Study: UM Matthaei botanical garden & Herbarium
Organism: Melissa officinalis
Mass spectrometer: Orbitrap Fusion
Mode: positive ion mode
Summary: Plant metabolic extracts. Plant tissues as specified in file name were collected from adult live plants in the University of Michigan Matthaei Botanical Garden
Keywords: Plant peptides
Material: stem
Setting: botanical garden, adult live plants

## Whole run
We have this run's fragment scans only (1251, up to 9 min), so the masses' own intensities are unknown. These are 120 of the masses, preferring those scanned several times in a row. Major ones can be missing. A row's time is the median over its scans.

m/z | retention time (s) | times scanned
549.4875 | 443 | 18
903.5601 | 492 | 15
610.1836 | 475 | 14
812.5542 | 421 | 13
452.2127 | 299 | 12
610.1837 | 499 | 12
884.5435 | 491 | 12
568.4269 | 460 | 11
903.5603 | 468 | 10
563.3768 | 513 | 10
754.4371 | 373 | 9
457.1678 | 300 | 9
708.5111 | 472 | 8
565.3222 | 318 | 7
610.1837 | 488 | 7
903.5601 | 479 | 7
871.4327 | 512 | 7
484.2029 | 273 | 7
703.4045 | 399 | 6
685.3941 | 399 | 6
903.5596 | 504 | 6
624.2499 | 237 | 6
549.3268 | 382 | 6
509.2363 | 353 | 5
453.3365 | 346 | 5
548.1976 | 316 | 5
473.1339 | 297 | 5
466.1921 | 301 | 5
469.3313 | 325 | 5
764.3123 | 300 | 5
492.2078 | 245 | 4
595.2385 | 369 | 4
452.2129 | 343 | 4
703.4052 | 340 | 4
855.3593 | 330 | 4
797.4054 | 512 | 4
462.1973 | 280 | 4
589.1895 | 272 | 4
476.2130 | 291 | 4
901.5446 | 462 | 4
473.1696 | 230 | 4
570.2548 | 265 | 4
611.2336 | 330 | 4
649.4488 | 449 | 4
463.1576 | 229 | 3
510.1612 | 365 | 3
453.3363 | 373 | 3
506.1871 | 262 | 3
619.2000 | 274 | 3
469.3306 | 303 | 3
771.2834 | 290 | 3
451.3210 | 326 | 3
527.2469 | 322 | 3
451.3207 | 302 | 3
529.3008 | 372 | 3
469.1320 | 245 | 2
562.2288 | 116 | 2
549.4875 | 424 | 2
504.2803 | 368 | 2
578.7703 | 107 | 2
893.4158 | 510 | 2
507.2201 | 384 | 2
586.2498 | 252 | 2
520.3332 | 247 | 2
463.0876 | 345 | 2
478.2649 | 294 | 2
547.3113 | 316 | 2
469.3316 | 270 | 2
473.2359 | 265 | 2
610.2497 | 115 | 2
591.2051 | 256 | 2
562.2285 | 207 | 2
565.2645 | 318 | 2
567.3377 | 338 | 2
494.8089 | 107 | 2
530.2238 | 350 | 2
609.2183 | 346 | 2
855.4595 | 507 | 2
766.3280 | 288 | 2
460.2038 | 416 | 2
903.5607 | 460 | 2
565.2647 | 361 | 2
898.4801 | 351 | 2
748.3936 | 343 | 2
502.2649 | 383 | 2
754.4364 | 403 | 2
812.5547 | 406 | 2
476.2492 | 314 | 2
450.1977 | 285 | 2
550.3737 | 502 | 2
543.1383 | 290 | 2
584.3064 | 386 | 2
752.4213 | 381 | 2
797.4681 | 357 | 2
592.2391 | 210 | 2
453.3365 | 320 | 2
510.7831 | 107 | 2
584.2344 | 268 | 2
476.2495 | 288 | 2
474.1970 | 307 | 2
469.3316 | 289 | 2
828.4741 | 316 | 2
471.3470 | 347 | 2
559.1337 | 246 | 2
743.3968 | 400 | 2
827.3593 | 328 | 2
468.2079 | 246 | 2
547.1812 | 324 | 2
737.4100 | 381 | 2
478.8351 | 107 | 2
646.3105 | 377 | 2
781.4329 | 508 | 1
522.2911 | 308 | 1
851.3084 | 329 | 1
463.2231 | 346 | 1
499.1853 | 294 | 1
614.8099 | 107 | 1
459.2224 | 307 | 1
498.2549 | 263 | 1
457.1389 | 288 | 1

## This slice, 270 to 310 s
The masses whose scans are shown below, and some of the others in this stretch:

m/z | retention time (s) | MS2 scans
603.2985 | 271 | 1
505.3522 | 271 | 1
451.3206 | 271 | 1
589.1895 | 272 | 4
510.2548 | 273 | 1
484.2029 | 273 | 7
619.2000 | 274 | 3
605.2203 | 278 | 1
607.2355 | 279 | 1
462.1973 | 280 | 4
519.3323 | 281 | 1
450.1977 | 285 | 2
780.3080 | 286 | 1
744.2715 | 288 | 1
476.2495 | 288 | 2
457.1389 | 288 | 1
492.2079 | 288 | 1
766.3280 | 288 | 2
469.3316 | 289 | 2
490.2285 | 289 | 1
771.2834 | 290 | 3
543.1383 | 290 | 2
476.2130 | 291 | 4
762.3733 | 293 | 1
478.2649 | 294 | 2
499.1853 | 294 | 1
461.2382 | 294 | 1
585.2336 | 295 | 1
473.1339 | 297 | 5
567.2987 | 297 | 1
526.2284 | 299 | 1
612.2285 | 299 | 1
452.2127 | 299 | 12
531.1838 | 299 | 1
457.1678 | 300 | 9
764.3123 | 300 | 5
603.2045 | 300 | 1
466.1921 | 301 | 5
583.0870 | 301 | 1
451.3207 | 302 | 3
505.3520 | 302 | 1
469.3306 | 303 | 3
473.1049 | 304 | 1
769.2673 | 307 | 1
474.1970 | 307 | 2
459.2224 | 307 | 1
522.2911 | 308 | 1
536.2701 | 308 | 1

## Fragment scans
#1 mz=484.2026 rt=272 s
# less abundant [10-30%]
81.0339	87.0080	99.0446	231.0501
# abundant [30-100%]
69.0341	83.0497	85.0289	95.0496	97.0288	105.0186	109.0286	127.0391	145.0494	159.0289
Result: C19H34NO13+; most likely C19H30O13 as [M+NH4]+. No structure assigned.
Peak assignments:
  m/z 69.0341 C4H5O+
  m/z 81.0339 C5H5O+
  m/z 83.0497 C5H7O+
  m/z 85.0289 C4H5O2+
  m/z 87.0080 C3H3O3+
  m/z 95.0496 C6H7O+
  m/z 97.0288 C5H5O2+
  m/z 99.0446 C5H7O2+
  m/z 105.0186 C3H5O4+
  m/z 109.0286 C6H5O2+
  m/z 127.0391 C6H7O3+
  m/z 145.0494 C6H9O4+
  m/z 159.0289 C6H7O5+
  m/z 231.0501 C9H11O7+

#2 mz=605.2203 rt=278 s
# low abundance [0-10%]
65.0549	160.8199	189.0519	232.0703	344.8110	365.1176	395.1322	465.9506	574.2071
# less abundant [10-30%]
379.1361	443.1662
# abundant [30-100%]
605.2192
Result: C28H38NaO13+; most likely C28H38O13 as [M+Na]+. No structure assigned.
Peak assignments:
  m/z 189.0519 C9H10NaO3+
  m/z 232.0703 C11H13NaO4+•
  m/z 379.1361 C17H24NaO8+
  m/z 443.1662 C22H28NaO8+
  m/z 605.2192 precursor
Candidates for C28H38O13 [M+Na]+, with the chance of each:
  COc1cc(C=CCO)cc(OC)c1OC(CO)Cc1cc(OC)c(OC2OC(CO)C(O)C(O)C2O)c(OC)c1 (in silico): 0.16
  COc1cc(C=CCO)cc(OC)c1OC(C)C(O)c1cc(OC)c(OC2OC(CO)C(O)C(O)C2O)c(OC)c1: 0.07
  something else: 0.77

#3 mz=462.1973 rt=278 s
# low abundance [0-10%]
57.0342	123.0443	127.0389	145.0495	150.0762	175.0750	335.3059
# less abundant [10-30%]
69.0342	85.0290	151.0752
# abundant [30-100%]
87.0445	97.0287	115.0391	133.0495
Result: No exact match. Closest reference: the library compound, CC(C)=CCc1cc(OC2OC(COC3OCC(O)(CO)C3O)C(O)C(O)C2O)ccc1O ([M+NH4]+ 490.2283), shifted by -28.0313 (-C2H4). That gives C20H28O11 ([M+NH4]+). The scaffold is a hypothesis.
Peak assignments:
  m/z 57.0342 C3H5O+
  m/z 69.0342 C4H5O+
  m/z 85.0290 C4H5O2+
  m/z 87.0445 C4H7O2+
  m/z 97.0287 C5H5O2+
  m/z 115.0391 C5H7O3+
  m/z 123.0443 C7H7O2+
  m/z 127.0389 C6H7O3+
  m/z 133.0495 C5H9O4+
  m/z 145.0495 C6H9O4+
  m/z 150.0762 C5H12NO4+
  m/z 151.0752 C9H11O2+
  m/z 175.0750 C11H11O2+

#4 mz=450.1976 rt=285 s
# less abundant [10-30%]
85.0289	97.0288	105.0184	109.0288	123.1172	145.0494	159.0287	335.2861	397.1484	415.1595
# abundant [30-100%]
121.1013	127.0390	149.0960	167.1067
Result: C19H32NO11+; most likely C19H28O11 as [M+NH4]+. No structure assigned.
Peak assignments:
  m/z 85.0289 C4H5O2+
  m/z 97.0288 C5H5O2+
  m/z 105.0184 C3H5O4+
  m/z 109.0288 C6H5O2+
  m/z 121.1013 C9H13+
  m/z 123.1172 C9H15+
  m/z 127.0390 C6H7O3+
  m/z 145.0494 C6H9O4+
  m/z 149.0960 C10H13O+
  m/z 159.0287 C6H7O5+
  m/z 167.1067 C10H15O2+
  m/z 397.1484 C19H25O9+ (2 H2O + NH3 lost)
  m/z 415.1595 C19H27O10+ (H2O + NH3 lost)

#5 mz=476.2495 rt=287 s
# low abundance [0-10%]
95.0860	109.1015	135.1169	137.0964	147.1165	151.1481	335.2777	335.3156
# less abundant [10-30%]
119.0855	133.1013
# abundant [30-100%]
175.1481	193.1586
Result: C22H38NO10+; most likely C22H34O10 as [M+NH4]+. No structure assigned.
Peak assignments:
  m/z 109.1015 C8H13+
  m/z 119.0855 C9H11+
  m/z 133.1013 C10H13+
  m/z 135.1169 C10H15+
  m/z 137.0964 C9H13O+
  m/z 175.1481 C13H19+
  m/z 193.1586 C13H21O+
Candidates for C22H34O10 [M+NH4]+, with the chance of each:
  CC1=CC(=O)CC(C)(C)C1CCC(C)OC1OC(COC(=O)CC(=O)O)C(O)C(O)C1O: 0.26
  something else: 0.74

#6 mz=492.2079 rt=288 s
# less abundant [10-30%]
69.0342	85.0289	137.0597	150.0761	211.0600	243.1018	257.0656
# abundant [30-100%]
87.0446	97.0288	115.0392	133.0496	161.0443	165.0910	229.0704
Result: Ion formula C21H34NO12+; adduct and structure open.
Peak assignments:
  m/z 69.0342 C4H5O+
  m/z 85.0289 C4H5O2+
  m/z 87.0446 C4H7O2+
  m/z 97.0288 C5H5O2+
  m/z 115.0392 C5H7O3+
  m/z 133.0496 C5H9O4+
  m/z 137.0597 C8H9O2+
  m/z 150.0761 C5H12NO4+
  m/z 161.0443 C6H9O5+
  m/z 165.0910 C10H13O2+
  m/z 211.0600 C10H11O5+
  m/z 229.0704 C10H13O6+
  m/z 243.1018 C15H15O3+
  m/z 257.0656 C11H13O7+

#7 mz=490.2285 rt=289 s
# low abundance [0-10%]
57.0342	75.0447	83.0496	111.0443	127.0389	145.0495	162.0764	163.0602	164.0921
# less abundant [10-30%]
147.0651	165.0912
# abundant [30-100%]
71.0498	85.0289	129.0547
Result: Tentatively Eugenol rutinoside, C=CCc1ccc(OC2OC(COC3OC(C)C(O)C(O)C3O)C(O)C(O)C2O)c(OC)c1 or a related isomer (C22H32O11, [M+NH4]+).
Peak assignments:
  m/z 71.0498 C4H7O+
  m/z 75.0447 C3H7O2+
  m/z 83.0496 C5H7O+
  m/z 85.0289 C4H5O2+
  m/z 111.0443 C6H7O2+
  m/z 127.0389 C6H7O3+
  m/z 129.0547 C6H9O3+
  m/z 147.0651 C6H11O4+
  m/z 164.0921 C6H14NO4+
  m/z 165.0912 C10H13O2+
Candidates for C22H32O11 [M+NH4]+, with the chance of each:
  Eugenol rutinoside, C=CCc1ccc(OC2OC(COC3OC(C)C(O)C(O)C3O)C(O)C(O)C2O)c(OC)c1: 0.35
  something else: 0.65

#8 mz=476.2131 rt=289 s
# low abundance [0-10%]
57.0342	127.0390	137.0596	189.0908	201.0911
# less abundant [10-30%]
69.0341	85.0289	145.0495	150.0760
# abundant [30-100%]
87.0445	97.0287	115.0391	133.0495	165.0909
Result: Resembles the [M+NH4]+ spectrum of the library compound (CC(C)=CCc1cc(OC2OC(COC3OCC(O)(CO)C3O)C(O)C(O)C2O)ccc1O, m/z 490.2283); the precursor differs by -CH2. That gives C21H30O11 ([M+NH4]+). Likely change: one CH2 fewer (demethylated form or lower homolog). The scaffold is a hypothesis.
Peak assignments:
  m/z 57.0342 C3H5O+
  m/z 69.0341 C4H5O+
  m/z 85.0289 C4H5O2+
  m/z 87.0445 C4H7O2+
  m/z 97.0287 C5H5O2+
  m/z 115.0391 C5H7O3+
  m/z 127.0390 C6H7O3+
  m/z 133.0495 C5H9O4+
  m/z 145.0495 C6H9O4+
  m/z 150.0760 C5H12NO4+
  m/z 165.0909 C10H13O2+
  m/z 189.0908 C12H13O2+

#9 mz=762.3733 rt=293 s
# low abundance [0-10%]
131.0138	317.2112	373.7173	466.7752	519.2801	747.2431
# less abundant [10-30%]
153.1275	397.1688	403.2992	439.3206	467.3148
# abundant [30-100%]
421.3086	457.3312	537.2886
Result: C36H60NO14S+; most likely C36H56O14S as [M+NH4]+. No structure assigned.
Peak assignments:
  m/z 153.1275 C10H17O+
  m/z 317.2112 C20H29O3+
  m/z 403.2992 C29H39O+
  m/z 421.3086 C29H41O2+
  m/z 439.3206 C29H43O3+
  m/z 457.3312 C29H45O4+
  m/z 467.3148 C30H43O4+

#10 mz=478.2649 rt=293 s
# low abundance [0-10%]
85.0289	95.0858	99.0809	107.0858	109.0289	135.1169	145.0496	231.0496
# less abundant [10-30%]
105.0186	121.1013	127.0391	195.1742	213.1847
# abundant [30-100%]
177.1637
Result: C22H40NO10+; most likely C22H36O10 as [M+NH4]+. No structure assigned.
Peak assignments:
  m/z 85.0289 C4H5O2+
  m/z 95.0858 C7H11+
  m/z 99.0809 C6H11O+
  m/z 105.0186 C3H5O4+
  m/z 107.0858 C8H11+
  m/z 121.1013 C9H13+
  m/z 127.0391 C6H7O3+
  m/z 145.0496 C6H9O4+
  m/z 177.1637 C13H21+
  m/z 195.1742 C13H23O+
  m/z 213.1847 C13H25O2+
  m/z 231.0496 C9H11O7+

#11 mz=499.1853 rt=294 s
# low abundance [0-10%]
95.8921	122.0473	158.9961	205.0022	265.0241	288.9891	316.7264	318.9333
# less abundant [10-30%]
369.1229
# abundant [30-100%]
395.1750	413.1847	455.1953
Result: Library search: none. No formula scored well. Neutral losses: CO2 to 455.1953, C3H2O3 to 413.1847.

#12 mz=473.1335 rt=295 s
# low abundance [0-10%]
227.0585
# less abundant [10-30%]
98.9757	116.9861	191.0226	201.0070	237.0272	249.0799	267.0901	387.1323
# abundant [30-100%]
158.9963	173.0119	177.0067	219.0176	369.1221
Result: Tentative composition C26H21N2O7+. Another ion of the same compound would help confirm this.
Peak assignments:
  m/z 237.0272 C10H7NO6+•
  m/z 249.0799 C16H11NO2+•
  m/z 267.0901 C16H13NO3+•
  m/z 369.1221 C23H17N2O3+

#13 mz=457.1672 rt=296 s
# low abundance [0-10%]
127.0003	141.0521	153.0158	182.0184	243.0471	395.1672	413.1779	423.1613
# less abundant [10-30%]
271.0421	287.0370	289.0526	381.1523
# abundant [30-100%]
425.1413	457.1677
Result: C19H30NaO11+; most likely C19H30O11 as [M+Na]+. No structure assigned.
Peak assignments:
  m/z 127.0003 C3H4NaO4+
  m/z 141.0521 C5H10NaO3+
  m/z 153.0158 C5H6NaO4+
  m/z 243.0471 C8H12NaO7+
  m/z 271.0421 C9H12NaO8+
  m/z 287.0370 C9H12NaO9+
  m/z 289.0526 C9H14NaO9+
  m/z 381.1523 C17H26NaO8+ (C2H4O3 lost)
  m/z 395.1672 C18H28NaO8+ (CH2O3 lost)
  m/z 413.1779 C18H30NaO9+ (CO2 lost)
  m/z 425.1413 C18H26NaO10+ (CH4O lost)
  m/z 457.1677 precursor

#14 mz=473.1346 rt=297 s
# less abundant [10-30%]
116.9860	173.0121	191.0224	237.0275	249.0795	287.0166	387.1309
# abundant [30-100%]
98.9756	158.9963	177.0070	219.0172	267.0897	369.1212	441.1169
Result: Tentative composition C26H21N2O7+. Another ion of the same compound would help confirm this.

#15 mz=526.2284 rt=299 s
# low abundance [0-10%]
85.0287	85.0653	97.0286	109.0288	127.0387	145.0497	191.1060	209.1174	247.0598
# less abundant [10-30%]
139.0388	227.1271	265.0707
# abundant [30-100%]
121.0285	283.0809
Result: C25H36NO11+; most likely C25H32O11 as [M+NH4]+. No structure assigned. Class: Fatty Acyls.
Peak assignments:
  m/z 121.0285 C7H5O2+
  m/z 139.0388 C7H7O3+
  m/z 209.1174 C12H17O3+
  m/z 227.1271 C12H19O4+
  m/z 265.0707 C13H13O6+
  m/z 283.0809 C13H15O7+
Candidates for C25H32O11 [M+NH4]+, with the chance of each:
  O=C(O)CC1CCC(=O)C1CC=CCCOC1OC(COC(=O)c2ccc(O)cc2)C(O)C(O)C1O (in silico): 0.19
  something else: 0.81

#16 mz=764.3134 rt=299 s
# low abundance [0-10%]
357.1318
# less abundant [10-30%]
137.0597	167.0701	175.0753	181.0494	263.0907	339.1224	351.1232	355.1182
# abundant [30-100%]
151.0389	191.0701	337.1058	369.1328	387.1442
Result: Tentatively COc1cc(C2OC(c3cc(OC)c(OC(CO)C(O)c4ccc(OC5OC(CO)C(O)C(O)C5O)c(OC)c4)c(OC)c3)C3COCC23)ccc1O or a related isomer (C37H46O16, [M+NH4]+). Class: Lignan glycosides.
Peak assignments:
  m/z 137.0597 C8H9O2+
  m/z 151.0389 C8H7O3+
  m/z 167.0701 C9H11O3+
  m/z 175.0753 C11H11O2+
  m/z 181.0494 C9H9O4+
  m/z 191.0701 C11H11O3+
  m/z 263.0907 C14H15O5+
  m/z 337.1058 C20H17O5+
  m/z 339.1224 C20H19O5+
  m/z 351.1232 C21H19O5+
  m/z 355.1182 C20H19O6+
  m/z 357.1318 C20H21O6+
  m/z 369.1328 C21H21O6+
  m/z 387.1442 C21H23O7+

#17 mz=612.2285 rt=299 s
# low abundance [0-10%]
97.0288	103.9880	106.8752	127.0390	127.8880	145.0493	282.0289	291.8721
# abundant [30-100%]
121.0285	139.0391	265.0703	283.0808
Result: C28H38NO14+; most likely C28H34O14 as [M+NH4]+. No structure assigned.
Peak assignments:
  m/z 97.0288 C5H5O2+
  m/z 121.0285 C7H5O2+
  m/z 127.0390 C6H7O3+
  m/z 139.0391 C7H7O3+
  m/z 145.0493 C6H9O4+
  m/z 265.0703 C13H13O6+
  m/z 283.0808 C13H15O7+

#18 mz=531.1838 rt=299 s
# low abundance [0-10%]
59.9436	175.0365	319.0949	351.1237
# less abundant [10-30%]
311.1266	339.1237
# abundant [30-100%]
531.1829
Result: Comes out with scan 15, and together they fit one molecule, C25H32O11, as [M+NH4]+ there and [M+Na]+ here. So this ion is probably C25H32NaO11+.
Peak assignments:
  m/z 175.0365 C8H8NaO3+
  m/z 319.0949 C18H16NaO4+
  m/z 339.1237 C20H19O5+
  m/z 531.1829 precursor

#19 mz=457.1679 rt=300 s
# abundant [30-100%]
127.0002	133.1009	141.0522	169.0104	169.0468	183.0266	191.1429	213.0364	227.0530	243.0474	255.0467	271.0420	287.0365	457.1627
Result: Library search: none. Formula candidates: C19H30NaO11+ 0.75. The first would be C19H30O11 as [M+Na]+. Under C19H30NaO11+: fragments: 287.0365 C9H12NaO9+, 271.0420 C9H12NaO8+, 255.0467 C9H12NaO7+, 243.0474 C8H12NaO7+, 227.0530 C8H12NaO6+, 213.0364 C7H10NaO6+, 191.1429 C13H19O+, 183.0266 C6H8NaO5+, 169.0468 C6H10NaO4+, 169.0104 C5H6NaO5+, 141.0522 C5H10NaO3+, 133.1009 C10H13+, 127.0002 C3H4NaO4+.

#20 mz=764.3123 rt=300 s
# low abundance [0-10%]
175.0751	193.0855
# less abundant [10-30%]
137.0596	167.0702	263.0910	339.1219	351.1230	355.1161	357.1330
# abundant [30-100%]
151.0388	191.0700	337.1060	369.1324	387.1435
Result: Tentatively COc1cc(C2OC(c3cc(OC)c(OC(CO)C(O)c4ccc(OC5OC(CO)C(O)C(O)C5O)c(OC)c4)c(OC)c3)C3COCC23)ccc1O or a related isomer (C37H46O16, [M+NH4]+). Class: Lignan glycosides.
Peak assignments:
  m/z 137.0596 C8H9O2+
  m/z 151.0388 C8H7O3+
  m/z 167.0702 C9H11O3+
  m/z 175.0751 C11H11O2+
  m/z 191.0700 C11H11O3+
  m/z 193.0855 C11H13O3+
  m/z 263.0910 C14H15O5+
  m/z 337.1060 C20H17O5+
  m/z 339.1219 C20H19O5+
  m/z 351.1230 C21H19O5+
  m/z 355.1161 C20H19O6+
  m/z 357.1330 C20H21O6+
  m/z 369.1324 C21H21O6+
  m/z 387.1435 C21H23O7+

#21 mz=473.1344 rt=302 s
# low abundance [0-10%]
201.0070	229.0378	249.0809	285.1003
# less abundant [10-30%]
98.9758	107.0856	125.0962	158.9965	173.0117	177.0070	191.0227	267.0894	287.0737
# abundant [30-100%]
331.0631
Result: Tentative composition C26H21N2O7+. Another ion of the same compound would help confirm this.
Peak assignments:
  m/z 107.0856 C8H11+
  m/z 267.0894 C16H13NO3+•

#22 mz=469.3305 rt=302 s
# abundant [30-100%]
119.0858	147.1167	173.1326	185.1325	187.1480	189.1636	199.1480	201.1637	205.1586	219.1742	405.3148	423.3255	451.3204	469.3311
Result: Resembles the [M+H]+ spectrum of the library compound (C=C(C)C1CCC2(C(=O)O)CCC3(C)C(CCC4C5(C)CCC(=O)C(C)(C)C5C(O)CC43C)C12, m/z 471.3469); the precursor differs by -H2. So [M+H]+ of C30H44O4. Suggests two fewer hydrogens (one more ring or double bond). The scaffold is a hypothesis.
Peak assignments:
  m/z 119.0858 C9H11+
  m/z 147.1167 C11H15+
  m/z 173.1326 C13H17+
  m/z 185.1325 C14H17+
  m/z 187.1480 C14H19+
  m/z 189.1636 C14H21+
  m/z 199.1480 C15H19+
  m/z 201.1637 C15H21+
  m/z 205.1586 C14H21O+
  m/z 219.1742 C15H23O+
  m/z 405.3148 C29H41O+ (CH2O2 + H2O lost)
  m/z 451.3204 C30H43O3+ (H2O lost)
  m/z 469.3311 precursor

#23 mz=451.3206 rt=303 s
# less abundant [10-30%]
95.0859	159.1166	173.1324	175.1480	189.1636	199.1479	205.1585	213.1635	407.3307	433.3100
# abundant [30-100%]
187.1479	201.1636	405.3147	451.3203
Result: Appears at about the same time as scan 22, and the two masses fit one molecule, C30H44O4, as [M+H]+ there and [M+H-H2O]+ here. That would make the ion C30H43O3+.
Peak assignments:
  m/z 95.0859 C7H11+
  m/z 159.1166 C12H15+
  m/z 173.1324 C13H17+
  m/z 175.1480 C13H19+
  m/z 187.1479 C14H19+
  m/z 189.1636 C14H21+
  m/z 199.1479 C15H19+
  m/z 201.1636 C15H21+
  m/z 205.1585 C14H21O+
  m/z 213.1635 C16H21+
  m/z 405.3147 C29H41O+ (CH2O2 lost)
  m/z 407.3307 C29H43O+ (CO2 lost)
  m/z 433.3100 C30H41O2+ (H2O lost)
  m/z 451.3203 precursor

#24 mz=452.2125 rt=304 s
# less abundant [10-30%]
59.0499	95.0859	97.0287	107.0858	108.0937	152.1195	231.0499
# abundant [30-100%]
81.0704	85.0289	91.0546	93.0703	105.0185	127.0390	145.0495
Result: Elutes with scan 13, and together they fit one molecule, C19H30O11, as [M+Na]+ there and [M+NH4]+ here. The ion is then C19H34NO11+.
Peak assignments:
  m/z 59.0499 C3H7O+
  m/z 81.0704 C6H9+
  m/z 85.0289 C4H5O2+
  m/z 91.0546 C7H7+
  m/z 93.0703 C7H9+
  m/z 95.0859 C7H11+
  m/z 97.0287 C5H5O2+
  m/z 105.0185 C3H5O4+
  m/z 107.0858 C8H11+
  m/z 127.0390 C6H7O3+
  m/z 145.0495 C6H9O4+
  m/z 231.0499 C9H11O7+

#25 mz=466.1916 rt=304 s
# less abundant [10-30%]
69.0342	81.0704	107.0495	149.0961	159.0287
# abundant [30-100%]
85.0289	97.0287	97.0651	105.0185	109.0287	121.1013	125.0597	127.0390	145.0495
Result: C19H32NO12+; most likely C19H28O12 as [M+NH4]+. No structure assigned.
Peak assignments:
  m/z 69.0342 C4H5O+
  m/z 81.0704 C6H9+
  m/z 85.0289 C4H5O2+
  m/z 97.0287 C5H5O2+
  m/z 97.0651 C6H9O+
  m/z 105.0185 C3H5O4+
  m/z 107.0495 C7H7O+
  m/z 109.0287 C6H5O2+
  m/z 121.1013 C9H13+
  m/z 125.0597 C7H9O2+
  m/z 127.0390 C6H7O3+
  m/z 145.0495 C6H9O4+
  m/z 149.0961 C10H13O+
  m/z 159.0287 C6H7O5+

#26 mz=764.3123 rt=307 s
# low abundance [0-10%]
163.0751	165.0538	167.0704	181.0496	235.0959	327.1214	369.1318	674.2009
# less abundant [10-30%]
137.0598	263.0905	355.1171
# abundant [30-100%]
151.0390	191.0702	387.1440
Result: Tentatively COc1cc(C2OC(c3cc(OC)c(OC(CO)C(O)c4ccc(OC5OC(CO)C(O)C(O)C5O)c(OC)c4)c(OC)c3)C3COCC23)ccc1O or a related isomer (C37H46O16, [M+NH4]+). Class: Lignan glycosides.
Peak assignments:
  m/z 137.0598 C8H9O2+
  m/z 151.0390 C8H7O3+
  m/z 163.0751 C10H11O2+
  m/z 165.0538 C9H9O3+
  m/z 167.0704 C9H11O3+
  m/z 181.0496 C9H9O4+
  m/z 191.0702 C11H11O3+
  m/z 235.0959 C13H15O4+
  m/z 263.0905 C14H15O5+
  m/z 327.1214 C19H19O5+
  m/z 355.1171 C20H19O6+
  m/z 369.1318 C21H21O6+
  m/z 387.1440 C21H23O7+

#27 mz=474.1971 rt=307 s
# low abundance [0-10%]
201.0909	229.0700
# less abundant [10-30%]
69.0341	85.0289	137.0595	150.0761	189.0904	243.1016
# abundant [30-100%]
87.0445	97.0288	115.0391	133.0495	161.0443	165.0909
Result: Ion formula C21H32NO11+; adduct and structure open.
Peak assignments:
  m/z 69.0341 C4H5O+
  m/z 85.0289 C4H5O2+
  m/z 87.0445 C4H7O2+
  m/z 97.0288 C5H5O2+
  m/z 115.0391 C5H7O3+
  m/z 133.0495 C5H9O4+
  m/z 137.0595 C8H9O2+
  m/z 150.0761 C5H12NO4+
  m/z 161.0443 C6H9O5+
  m/z 165.0909 C10H13O2+
  m/z 189.0904 C12H13O2+
  m/z 201.0909 C13H13O2+
  m/z 229.0700 C10H13O6+
  m/z 243.1016 C15H15O3+

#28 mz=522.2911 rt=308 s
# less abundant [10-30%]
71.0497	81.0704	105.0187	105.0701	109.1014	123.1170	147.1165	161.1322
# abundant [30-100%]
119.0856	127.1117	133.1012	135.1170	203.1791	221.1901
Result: C24H44NO11+; most likely C24H40O11 as [M+NH4]+. No structure assigned.
Peak assignments:
  m/z 71.0497 C4H7O+
  m/z 81.0704 C6H9+
  m/z 105.0187 C3H5O4+
  m/z 105.0701 C8H9+
  m/z 109.1014 C8H13+
  m/z 119.0856 C9H11+
  m/z 123.1170 C9H15+
  m/z 127.1117 C8H15O+
  m/z 133.1012 C10H13+
  m/z 135.1170 C10H15+
  m/z 147.1165 C11H15+
  m/z 161.1322 C12H17+
  m/z 203.1791 C15H23+
  m/z 221.1901 C15H25O+

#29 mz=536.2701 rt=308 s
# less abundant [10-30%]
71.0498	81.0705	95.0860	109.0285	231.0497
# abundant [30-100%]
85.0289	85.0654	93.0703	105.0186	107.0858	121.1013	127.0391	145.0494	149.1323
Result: C24H42NO12+; most likely C24H38O12 as [M+NH4]+. No structure assigned.
Peak assignments:
  m/z 71.0498 C4H7O+
  m/z 81.0705 C6H9+
  m/z 85.0289 C4H5O2+
  m/z 85.0654 C5H9O+
  m/z 93.0703 C7H9+
  m/z 95.0860 C7H11+
  m/z 105.0186 C3H5O4+
  m/z 107.0858 C8H11+
  m/z 109.0285 C6H5O2+
  m/z 121.1013 C9H13+
  m/z 127.0391 C6H7O3+
  m/z 145.0494 C6H9O4+
  m/z 149.1323 C11H17+
  m/z 231.0497 C9H11O7+

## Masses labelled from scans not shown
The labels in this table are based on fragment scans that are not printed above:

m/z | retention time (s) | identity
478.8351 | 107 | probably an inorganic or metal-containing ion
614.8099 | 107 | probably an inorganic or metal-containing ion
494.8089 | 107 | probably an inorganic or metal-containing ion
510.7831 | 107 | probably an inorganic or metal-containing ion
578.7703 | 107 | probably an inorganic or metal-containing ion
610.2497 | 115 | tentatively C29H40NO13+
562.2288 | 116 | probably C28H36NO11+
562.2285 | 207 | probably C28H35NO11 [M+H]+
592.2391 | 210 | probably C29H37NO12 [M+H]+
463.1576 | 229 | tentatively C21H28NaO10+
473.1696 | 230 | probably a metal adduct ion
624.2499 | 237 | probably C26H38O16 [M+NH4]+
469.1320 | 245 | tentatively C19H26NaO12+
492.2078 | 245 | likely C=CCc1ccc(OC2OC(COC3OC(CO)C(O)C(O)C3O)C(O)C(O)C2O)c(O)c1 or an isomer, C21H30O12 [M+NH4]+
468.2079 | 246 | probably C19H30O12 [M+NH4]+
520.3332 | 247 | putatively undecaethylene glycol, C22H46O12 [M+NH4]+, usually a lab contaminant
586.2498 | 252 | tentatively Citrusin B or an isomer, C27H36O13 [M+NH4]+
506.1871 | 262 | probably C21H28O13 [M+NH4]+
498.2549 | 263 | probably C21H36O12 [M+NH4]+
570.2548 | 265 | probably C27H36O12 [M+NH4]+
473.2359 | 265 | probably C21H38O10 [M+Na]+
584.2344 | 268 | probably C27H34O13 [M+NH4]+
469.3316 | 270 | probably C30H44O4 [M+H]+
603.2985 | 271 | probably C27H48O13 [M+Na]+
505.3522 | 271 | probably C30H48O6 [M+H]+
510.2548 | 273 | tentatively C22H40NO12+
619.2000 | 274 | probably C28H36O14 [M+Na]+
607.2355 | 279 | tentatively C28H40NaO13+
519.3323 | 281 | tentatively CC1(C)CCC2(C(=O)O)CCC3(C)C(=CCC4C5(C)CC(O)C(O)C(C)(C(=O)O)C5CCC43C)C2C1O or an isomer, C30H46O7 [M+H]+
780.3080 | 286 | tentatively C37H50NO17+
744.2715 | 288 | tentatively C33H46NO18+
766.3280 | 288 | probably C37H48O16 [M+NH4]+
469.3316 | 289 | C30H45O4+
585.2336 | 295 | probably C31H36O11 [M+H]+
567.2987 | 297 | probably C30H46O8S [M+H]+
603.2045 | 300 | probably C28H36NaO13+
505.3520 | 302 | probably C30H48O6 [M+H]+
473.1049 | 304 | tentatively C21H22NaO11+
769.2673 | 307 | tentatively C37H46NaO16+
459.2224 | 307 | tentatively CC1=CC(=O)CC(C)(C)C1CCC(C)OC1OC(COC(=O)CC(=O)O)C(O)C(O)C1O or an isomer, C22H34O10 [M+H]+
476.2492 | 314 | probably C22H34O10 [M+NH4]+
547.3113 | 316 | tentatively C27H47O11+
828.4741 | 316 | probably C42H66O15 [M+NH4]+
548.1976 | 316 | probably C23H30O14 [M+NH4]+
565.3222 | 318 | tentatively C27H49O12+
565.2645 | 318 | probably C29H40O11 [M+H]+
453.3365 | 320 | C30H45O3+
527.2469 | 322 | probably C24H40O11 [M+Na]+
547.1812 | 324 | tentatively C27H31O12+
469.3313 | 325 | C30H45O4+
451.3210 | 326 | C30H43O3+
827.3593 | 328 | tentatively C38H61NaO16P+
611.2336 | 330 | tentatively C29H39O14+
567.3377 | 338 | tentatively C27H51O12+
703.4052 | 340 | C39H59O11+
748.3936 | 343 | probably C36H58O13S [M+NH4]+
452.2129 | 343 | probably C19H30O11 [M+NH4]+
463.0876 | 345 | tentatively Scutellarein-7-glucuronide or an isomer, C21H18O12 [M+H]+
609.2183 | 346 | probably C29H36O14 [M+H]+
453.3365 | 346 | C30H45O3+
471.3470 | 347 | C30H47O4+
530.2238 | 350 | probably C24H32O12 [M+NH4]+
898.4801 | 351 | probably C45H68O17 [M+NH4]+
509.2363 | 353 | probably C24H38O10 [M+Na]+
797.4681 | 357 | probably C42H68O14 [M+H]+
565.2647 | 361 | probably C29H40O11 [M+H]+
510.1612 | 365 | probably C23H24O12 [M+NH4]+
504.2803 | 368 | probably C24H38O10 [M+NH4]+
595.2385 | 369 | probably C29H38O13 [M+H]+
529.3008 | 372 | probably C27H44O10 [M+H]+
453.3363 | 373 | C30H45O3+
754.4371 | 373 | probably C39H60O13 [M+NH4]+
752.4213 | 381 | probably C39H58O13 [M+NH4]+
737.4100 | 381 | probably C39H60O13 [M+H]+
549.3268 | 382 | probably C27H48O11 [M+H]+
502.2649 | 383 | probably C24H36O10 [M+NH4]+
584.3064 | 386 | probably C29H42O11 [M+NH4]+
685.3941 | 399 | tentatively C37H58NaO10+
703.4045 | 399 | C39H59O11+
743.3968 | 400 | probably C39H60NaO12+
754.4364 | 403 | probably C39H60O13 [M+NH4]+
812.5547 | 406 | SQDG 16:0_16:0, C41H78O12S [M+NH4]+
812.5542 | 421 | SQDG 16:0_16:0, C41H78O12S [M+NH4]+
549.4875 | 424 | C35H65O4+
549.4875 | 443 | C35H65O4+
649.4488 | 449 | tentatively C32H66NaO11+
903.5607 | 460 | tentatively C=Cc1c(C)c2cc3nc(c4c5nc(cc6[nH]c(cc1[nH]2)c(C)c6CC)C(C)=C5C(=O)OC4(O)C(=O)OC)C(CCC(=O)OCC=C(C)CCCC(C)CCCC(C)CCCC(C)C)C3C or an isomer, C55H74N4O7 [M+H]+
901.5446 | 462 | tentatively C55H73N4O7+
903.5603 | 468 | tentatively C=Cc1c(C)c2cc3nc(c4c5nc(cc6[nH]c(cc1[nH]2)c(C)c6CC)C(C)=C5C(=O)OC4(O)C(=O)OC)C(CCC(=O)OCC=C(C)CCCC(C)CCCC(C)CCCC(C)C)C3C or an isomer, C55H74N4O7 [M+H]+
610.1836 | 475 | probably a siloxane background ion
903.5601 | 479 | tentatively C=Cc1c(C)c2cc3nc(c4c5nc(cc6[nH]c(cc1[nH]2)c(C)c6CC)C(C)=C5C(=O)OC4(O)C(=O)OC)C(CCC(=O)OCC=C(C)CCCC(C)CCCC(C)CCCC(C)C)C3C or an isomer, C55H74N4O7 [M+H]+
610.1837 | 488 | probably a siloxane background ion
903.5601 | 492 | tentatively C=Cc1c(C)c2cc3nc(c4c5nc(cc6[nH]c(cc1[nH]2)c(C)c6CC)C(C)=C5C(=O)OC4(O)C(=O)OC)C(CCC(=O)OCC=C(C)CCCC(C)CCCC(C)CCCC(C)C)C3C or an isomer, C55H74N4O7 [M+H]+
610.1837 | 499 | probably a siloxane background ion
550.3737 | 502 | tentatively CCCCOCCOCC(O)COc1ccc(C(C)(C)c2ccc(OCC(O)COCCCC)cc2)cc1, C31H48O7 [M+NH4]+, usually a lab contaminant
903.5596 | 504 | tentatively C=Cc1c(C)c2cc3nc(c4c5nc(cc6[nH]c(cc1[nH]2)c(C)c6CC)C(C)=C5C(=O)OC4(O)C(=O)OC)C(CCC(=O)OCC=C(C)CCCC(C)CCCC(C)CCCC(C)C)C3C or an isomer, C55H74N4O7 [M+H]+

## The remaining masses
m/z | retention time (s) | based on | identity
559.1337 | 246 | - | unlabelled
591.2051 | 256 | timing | probably [M+Na]+ of the molecule that gives 586.2498 (tentatively Citrusin B or an isomer)
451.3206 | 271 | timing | probably [M+H-H2O]+ of the molecule that gives 469.3316 (C30H44O4)
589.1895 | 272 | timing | probably [M+Na]+ of the molecule that gives 584.2344 (C27H34O13)
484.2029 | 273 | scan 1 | probably C19H30O13 [M+NH4]+
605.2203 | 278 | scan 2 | probably C28H38O13 [M+Na]+
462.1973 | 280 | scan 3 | probably C20H28O11 [M+NH4]+
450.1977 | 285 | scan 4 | probably C19H28O11 [M+NH4]+
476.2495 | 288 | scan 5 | probably C22H34O10 [M+NH4]+
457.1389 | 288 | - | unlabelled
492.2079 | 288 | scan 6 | C21H34NO12+
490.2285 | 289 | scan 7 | tentatively Eugenol rutinoside or an isomer, C22H32O11 [M+NH4]+
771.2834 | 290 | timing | probably [M+Na]+ of the molecule that gives 766.3280 (C37H48O16)
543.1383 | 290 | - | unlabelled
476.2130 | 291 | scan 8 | probably C21H30O11 [M+NH4]+
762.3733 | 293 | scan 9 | probably C36H56O14S [M+NH4]+
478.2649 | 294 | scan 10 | probably C22H36O10 [M+NH4]+
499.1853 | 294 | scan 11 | unlabelled
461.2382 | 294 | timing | probably [M+H]+ of the molecule that gives 478.2649 (C22H36O10)
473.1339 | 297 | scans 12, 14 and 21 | tentatively C26H21N2O7+
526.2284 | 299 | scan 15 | probably C25H32O11 [M+NH4]+
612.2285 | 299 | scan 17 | probably C28H34O14 [M+NH4]+
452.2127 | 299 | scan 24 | probably C19H30O11 [M+NH4]+
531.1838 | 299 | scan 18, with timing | probably [M+Na]+ of the molecule that gives 526.2284 (C25H32O11)
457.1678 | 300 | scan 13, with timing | probably [M+Na]+ of the molecule that gives 452.2127 (C19H30O11)
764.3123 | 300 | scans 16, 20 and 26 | tentatively COc1cc(C2OC(c3cc(OC)c(OC(CO)C(O)c4ccc(OC5OC(CO)C(O)C(O)C5O)c(OC)c4)c(OC)c3)C3COCC23)ccc1O or an isomer, C37H46O16 [M+NH4]+
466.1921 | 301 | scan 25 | probably C19H28O12 [M+NH4]+
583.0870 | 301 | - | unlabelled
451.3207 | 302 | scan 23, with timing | probably [M+H-H2O]+ of the molecule that gives 469.3306 (C30H44O4)
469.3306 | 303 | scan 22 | probably C30H44O4 [M+H]+
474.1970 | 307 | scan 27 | C21H32NO11+
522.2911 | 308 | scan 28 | probably C24H40O11 [M+NH4]+
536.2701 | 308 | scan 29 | probably C24H38O12 [M+NH4]+
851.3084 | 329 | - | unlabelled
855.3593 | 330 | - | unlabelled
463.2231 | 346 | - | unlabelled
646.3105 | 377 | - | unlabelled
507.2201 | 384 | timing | probably [M+Na]+ of the molecule that gives 502.2649 (C24H36O10)
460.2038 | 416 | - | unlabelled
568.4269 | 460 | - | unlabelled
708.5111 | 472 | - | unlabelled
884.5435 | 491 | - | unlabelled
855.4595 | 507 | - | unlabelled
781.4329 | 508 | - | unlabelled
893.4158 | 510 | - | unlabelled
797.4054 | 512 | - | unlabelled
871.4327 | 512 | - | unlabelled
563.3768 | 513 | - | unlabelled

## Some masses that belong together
- At 252 s, 2 masses probably come from one molecule, tentatively Citrusin B or an isomer (C27H36O13): 586.2498 [M+NH4]+ and 591.2051 [M+Na]+.
- At 268 s, 2 masses probably come from one molecule, C27H34O13: 584.2344 [M+NH4]+ and 589.1895 [M+Na]+.
- At 270 s, 2 masses probably come from one molecule, C30H44O4: 469.3316 [M+H]+ and 451.3206 [M+H-H2O]+.
- At 288 s, 2 masses probably come from one molecule, C37H48O16: 766.3280 [M+NH4]+ and 771.2834 [M+Na]+.
- At 294 s, 2 masses probably come from one molecule, C22H36O10: 478.2649 [M+NH4]+ and 461.2382 [M+H]+.
- At 299 s, 2 masses probably come from one molecule, C25H32O11: 526.2284 [M+NH4]+ and 531.1838 [M+Na]+.
- At 299 s, 2 masses probably come from one molecule, C19H30O11: 452.2127 [M+NH4]+ and 457.1678 [M+Na]+.
- At 303 s, 2 masses probably come from one molecule, C30H44O4: 469.3306 [M+H]+ and 451.3207 [M+H-H2O]+.
- At 383 s, 2 masses probably come from one molecule, C24H36O10: 502.2649 [M+NH4]+ and 507.2201 [M+Na]+.